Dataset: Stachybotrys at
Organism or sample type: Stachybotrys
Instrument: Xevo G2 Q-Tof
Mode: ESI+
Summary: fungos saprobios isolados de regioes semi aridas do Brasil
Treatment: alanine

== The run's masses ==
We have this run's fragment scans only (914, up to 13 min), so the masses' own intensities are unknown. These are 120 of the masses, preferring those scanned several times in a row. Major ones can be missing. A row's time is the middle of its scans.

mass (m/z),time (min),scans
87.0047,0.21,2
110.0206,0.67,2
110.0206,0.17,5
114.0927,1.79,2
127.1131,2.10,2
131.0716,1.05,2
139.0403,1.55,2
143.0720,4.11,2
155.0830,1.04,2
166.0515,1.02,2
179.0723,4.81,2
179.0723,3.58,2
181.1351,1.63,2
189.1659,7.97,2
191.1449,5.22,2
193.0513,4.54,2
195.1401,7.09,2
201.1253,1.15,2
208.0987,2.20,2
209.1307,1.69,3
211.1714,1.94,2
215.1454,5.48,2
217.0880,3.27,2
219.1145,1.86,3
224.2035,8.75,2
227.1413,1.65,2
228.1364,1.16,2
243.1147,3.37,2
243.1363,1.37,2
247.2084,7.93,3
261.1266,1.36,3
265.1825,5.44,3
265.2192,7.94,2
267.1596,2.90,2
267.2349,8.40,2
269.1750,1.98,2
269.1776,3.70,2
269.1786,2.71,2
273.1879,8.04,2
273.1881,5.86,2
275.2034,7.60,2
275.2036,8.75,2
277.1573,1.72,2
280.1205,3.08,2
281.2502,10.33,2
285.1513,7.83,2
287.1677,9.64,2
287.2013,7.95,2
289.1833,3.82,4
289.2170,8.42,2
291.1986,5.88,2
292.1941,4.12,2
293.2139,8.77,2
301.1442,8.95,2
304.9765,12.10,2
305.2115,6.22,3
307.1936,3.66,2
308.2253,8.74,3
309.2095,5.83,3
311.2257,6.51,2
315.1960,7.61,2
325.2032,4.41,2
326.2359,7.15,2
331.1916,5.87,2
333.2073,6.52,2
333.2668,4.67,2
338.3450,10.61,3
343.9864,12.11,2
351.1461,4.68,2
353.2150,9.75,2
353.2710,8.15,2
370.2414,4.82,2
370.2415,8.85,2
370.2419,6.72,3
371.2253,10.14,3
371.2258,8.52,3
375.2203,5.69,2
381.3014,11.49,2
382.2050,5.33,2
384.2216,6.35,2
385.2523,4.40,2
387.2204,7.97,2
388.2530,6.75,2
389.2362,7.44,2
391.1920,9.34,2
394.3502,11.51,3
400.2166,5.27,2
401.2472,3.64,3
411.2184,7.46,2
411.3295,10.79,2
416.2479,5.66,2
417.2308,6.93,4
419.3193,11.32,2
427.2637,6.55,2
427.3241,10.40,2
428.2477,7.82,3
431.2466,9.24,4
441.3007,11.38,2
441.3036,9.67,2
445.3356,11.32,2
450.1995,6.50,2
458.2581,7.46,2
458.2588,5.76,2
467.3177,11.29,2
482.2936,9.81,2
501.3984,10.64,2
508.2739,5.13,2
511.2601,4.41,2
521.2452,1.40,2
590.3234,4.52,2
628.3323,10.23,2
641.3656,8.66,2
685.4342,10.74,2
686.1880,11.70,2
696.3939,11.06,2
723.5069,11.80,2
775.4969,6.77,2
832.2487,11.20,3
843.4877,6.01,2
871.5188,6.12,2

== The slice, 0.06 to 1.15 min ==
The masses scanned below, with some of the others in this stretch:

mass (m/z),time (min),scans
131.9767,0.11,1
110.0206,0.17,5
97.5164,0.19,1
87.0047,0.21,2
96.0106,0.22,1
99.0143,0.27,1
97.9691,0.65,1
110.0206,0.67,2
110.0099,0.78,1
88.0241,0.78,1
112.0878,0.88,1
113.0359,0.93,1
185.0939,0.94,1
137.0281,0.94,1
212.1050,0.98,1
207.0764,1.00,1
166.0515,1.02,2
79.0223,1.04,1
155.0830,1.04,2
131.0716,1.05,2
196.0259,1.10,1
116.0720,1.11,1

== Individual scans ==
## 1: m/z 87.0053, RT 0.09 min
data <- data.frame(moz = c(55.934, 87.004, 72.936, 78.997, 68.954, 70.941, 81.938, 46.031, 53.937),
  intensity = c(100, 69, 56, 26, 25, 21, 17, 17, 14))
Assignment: Reads as inorganic or metal-containing ion.

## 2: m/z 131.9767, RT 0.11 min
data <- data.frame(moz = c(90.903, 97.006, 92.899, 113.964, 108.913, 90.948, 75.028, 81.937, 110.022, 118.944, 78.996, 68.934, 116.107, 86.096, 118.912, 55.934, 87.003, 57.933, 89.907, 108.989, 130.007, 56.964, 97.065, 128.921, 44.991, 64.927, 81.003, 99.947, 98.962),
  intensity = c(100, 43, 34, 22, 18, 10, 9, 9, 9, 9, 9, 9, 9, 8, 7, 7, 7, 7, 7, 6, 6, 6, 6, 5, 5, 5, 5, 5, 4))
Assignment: Neutral losses: H2O to 113.964.

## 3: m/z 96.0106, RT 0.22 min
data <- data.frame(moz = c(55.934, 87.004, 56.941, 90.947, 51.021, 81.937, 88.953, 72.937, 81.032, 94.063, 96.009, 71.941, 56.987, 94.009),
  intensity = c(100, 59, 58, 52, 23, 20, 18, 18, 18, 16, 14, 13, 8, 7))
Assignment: Reads as inorganic or metal-containing ion.

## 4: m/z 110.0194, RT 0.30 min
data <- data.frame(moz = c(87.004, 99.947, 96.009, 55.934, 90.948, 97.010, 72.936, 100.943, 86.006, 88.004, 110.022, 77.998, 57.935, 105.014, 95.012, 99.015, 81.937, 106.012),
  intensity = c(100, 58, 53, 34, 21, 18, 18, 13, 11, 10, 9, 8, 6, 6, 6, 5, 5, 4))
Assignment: Unassigned.

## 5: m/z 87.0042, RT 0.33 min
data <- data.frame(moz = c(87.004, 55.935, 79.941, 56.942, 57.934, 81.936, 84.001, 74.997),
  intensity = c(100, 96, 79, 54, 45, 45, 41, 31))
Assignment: Reads as inorganic or metal-containing ion. This scan alone may not settle the call.

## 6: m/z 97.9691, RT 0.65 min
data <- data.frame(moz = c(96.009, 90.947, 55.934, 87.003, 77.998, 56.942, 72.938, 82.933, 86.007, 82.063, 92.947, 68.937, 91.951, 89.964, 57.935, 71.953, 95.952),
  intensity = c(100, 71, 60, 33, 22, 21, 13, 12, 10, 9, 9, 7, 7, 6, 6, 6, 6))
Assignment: Reads as inorganic or metal-containing ion.

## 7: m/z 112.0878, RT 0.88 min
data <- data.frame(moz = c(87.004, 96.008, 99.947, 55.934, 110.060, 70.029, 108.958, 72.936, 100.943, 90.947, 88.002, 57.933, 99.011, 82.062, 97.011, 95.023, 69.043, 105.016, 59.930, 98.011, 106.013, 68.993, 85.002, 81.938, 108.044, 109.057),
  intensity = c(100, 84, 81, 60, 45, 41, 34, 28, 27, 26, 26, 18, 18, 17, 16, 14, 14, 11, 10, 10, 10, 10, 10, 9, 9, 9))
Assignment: Ion formula probably C5H10N3+. Much of the strong signal is not assigned to this ion.

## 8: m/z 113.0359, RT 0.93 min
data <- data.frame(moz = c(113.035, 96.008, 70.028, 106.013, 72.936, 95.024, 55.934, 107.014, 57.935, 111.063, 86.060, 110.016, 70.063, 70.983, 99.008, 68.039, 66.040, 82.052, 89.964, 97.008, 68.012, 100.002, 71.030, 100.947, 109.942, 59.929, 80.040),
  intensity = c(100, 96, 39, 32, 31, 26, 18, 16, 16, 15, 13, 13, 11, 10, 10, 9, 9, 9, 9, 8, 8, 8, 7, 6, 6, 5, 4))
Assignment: Neutral losses: NH3 to 96.008, H2O to 95.024. Assigned ions: 96.008 C4H2NO2+, 70.028 C3H4NO+. Ion C4H5N2O2+, likely [M+H]+ of C4H4N2O2; structure open.

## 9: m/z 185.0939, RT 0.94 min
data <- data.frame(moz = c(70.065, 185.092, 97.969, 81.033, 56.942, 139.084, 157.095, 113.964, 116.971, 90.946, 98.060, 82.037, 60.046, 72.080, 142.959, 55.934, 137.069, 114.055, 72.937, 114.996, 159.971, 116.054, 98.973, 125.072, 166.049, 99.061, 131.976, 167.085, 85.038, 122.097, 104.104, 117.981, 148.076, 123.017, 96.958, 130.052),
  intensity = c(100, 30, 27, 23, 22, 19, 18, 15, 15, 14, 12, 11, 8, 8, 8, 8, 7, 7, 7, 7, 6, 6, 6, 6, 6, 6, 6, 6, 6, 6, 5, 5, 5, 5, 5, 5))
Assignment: Fragments: 98.060 C5H8NO+, 81.033 C5H5O+, 70.065 C4H8N+. Ion C8H13N2O3+, likely [M+H]+ of C8H12N2O3; structure open.

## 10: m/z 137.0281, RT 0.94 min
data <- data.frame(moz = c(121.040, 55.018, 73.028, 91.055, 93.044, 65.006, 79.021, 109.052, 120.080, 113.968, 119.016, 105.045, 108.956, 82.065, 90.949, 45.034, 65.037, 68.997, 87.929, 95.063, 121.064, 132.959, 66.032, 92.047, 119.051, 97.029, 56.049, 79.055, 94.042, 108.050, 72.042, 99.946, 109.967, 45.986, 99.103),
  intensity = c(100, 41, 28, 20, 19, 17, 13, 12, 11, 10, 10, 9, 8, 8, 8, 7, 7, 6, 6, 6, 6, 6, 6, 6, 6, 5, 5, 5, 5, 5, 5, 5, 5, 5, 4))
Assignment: Low-mass fragments fit 91.055 C7H7+, 73.028 C3H5O2+, 45.034 C2H5O+. Possible markers: 91.055 (benzyl or tropylium).

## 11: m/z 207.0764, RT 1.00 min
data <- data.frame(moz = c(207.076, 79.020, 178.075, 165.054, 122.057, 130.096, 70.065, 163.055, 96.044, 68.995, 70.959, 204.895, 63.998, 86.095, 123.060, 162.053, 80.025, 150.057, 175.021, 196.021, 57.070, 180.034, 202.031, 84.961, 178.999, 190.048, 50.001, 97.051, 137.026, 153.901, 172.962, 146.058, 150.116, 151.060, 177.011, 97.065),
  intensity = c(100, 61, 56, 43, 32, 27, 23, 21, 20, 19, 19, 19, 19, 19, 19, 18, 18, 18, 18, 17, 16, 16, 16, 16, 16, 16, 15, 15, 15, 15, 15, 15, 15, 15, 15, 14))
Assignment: Comes out with scan 9, and the two masses fit one molecule, C8H12N2O3, as [M+H]+ there and [M+Na]+ here. From this scan alone: Neutral losses: NH3 to 190.048, CH3NO to 162.053. Low-mass fragments fit 130.096 C5H12N3O+, 70.065 C4H8N+, 57.070 C4H9+. Possible markers: 70.065 (proline immonium).

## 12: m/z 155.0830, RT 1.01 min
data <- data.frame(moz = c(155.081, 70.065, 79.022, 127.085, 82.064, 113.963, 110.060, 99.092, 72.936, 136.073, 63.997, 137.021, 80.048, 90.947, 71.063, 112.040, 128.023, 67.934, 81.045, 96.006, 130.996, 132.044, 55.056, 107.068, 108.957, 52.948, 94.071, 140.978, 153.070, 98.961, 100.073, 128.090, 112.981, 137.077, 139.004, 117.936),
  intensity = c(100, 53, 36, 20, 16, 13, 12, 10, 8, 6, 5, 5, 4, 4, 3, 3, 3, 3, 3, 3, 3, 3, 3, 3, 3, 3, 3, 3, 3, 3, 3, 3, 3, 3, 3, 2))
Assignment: Neutral losses: CH3NO to 110.060. Assigned ions: 82.064 C5H8N+, 70.065 C4H8N+. [M+H]+ of C7H10N2O2; a weak lead is Cyclo-prolylglycine, O=C1NCC(=O)N2CCCC12 or something close to it. Likely class: Carboxylic acids and derivatives.

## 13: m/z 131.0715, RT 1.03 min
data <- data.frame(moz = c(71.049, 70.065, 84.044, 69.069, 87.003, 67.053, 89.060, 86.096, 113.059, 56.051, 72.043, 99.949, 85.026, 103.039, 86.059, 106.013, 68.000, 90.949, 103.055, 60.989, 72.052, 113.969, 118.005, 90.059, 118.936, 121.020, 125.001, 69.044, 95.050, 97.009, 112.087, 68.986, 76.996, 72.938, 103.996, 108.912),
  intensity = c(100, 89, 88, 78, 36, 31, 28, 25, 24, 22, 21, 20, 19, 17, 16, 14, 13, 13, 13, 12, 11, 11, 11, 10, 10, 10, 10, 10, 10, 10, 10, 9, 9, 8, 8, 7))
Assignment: Neutral losses: H2O to 113.059, C2H2O to 89.060, C2H4O2 to 71.049, CH2O2 + H2O to 67.053. Low-mass fragments fit 103.039 C4H7O3+, 89.060 C4H9O2+, 70.065 C4H8N+, 69.069 C5H9+. Possible markers: 89.060 (polyethylene glycol unit), 70.065 (proline immonium).

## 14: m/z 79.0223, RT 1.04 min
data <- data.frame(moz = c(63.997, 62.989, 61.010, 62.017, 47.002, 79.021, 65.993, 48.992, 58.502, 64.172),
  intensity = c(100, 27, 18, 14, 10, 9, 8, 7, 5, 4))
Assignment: Neutral losses: H2O to 61.010. Assigned product ions: 62.989 CH3OS+, 61.010 C2H5S+. Likely Dimethyl sulfoxide, C[S+](C)[O-] (C2H6OS, [M+H]+).
Chance of each structure for C2H6OS [M+H]+: Dimethyl sulfoxide, C[S+](C)[O-]: 0.88; not listed: 0.12

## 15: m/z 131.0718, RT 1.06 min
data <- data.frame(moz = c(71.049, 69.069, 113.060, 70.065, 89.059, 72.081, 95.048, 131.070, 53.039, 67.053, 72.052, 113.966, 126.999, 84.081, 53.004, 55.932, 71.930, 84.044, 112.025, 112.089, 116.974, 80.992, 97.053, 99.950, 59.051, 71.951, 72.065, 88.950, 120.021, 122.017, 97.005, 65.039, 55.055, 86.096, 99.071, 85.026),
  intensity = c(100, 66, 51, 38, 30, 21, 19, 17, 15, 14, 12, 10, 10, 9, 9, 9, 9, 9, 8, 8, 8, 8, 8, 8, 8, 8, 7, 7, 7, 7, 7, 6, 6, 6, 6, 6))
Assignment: Neutral losses: H2O to 113.060, 2 H2O to 95.048, C2H4O2 to 71.049. Low-mass fragments fit 70.065 C4H8N+, 69.069 C5H9+, 65.039 C5H5+, 55.055 C4H7+, 53.039 C4H5+. Possible markers: 70.065 (proline immonium).

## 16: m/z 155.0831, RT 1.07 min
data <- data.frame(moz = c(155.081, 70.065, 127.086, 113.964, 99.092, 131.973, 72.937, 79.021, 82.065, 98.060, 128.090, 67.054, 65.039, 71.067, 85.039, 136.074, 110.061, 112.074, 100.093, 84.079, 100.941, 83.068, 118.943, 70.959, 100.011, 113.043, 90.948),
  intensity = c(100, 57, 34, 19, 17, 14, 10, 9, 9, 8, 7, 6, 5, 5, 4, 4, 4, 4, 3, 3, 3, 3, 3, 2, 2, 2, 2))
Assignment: Neutral losses: CO to 127.086. Fragments: 127.086 C6H11N2O+, 99.092 C5H11N2+, 82.065 C5H8N+, 70.065 C4H8N+. [M+H]+ of C7H10N2O2; a weak lead is Cyclo-prolylglycine, O=C1NCC(=O)N2CCCC12 or something close to it. Likely class: Carboxylic acids and derivatives.

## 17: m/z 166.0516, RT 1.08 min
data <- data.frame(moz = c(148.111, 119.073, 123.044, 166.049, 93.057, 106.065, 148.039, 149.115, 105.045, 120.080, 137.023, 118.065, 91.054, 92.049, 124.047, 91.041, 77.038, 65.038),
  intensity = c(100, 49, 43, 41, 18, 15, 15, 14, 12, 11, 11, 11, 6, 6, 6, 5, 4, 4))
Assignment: Neutral losses: H2O to 148.039, HNCO to 123.044. Peaks explained: 148.039 C8H6NO2+, 137.023 C7H5O3+, 123.044 C7H7O2+, 91.054 C7H7+. Ion C8H8NO3+, likely [M+H]+ of C8H7NO3; structure open.

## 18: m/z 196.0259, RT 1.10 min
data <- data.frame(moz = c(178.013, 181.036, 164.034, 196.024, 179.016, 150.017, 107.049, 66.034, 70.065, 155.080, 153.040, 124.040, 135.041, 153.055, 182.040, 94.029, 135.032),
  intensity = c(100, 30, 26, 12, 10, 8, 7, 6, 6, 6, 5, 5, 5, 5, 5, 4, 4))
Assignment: Neutral losses: H2O to 178.013. Fragment formulas: 150.017 C7H4NO3+, 124.040 C6H6NO2+, 94.029 C5H4NO+, 66.034 C4H4N+. Ion C8H6NO5+, likely [M+H]+ of C8H5NO5; structure open.

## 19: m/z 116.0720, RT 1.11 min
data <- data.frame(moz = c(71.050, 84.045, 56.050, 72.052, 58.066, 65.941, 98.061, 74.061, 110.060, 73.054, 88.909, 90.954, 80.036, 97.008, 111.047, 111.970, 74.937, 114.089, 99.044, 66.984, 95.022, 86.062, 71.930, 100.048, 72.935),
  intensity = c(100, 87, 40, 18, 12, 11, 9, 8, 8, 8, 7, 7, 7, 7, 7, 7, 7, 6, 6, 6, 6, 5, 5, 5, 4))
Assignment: Neutral losses: CH4O to 84.045, CH3NO to 71.050, C2H4O2 to 56.050. Assigned ions: 99.044 C5H7O2+, 98.061 C5H8NO+, 84.045 C4H6NO+, 71.050 C4H7O+, 58.066 C3H8N+, 56.050 C3H6N+. Ion C5H10NO2+, likely [M+H]+ of C5H9NO2; structure open.

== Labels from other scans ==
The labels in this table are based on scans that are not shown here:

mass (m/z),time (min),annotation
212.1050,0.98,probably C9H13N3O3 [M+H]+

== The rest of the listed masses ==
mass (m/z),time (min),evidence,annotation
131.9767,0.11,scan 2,unassigned
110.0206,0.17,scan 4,unassigned
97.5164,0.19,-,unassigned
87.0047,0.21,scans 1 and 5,probably an inorganic or metal-containing ion
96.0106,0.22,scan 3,probably an inorganic or metal-containing ion
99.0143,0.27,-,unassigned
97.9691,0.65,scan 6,probably an inorganic or metal-containing ion
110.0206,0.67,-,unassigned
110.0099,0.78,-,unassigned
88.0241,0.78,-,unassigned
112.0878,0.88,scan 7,tentatively C5H10N3+ (the spectrum may be mixed)
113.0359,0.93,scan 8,probably C4H4N2O2 [M+H]+
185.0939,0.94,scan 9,probably C8H12N2O3 [M+H]+
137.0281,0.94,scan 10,unassigned
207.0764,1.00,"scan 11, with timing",probably [M+Na]+ of the molecule that gives 185.0939 (C8H12N2O3)
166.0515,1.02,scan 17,probably C8H7NO3 [M+H]+
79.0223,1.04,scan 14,"likely Dimethyl sulfoxide, C2H6OS [M+H]+, usually a lab contaminant"
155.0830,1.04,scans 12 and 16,"tentatively Cyclo-prolylglycine or an isomer, C7H10N2O2 [M+H]+"
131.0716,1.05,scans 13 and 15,unassigned
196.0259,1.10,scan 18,probably C8H5NO5 [M+H]+
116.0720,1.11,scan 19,probably C5H9NO2 [M+H]+

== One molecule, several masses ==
- At 0.94 min, 2 masses probably come from one molecule, C8H12N2O3: 185.0939 [M+H]+ and 207.0764 [M+Na]+.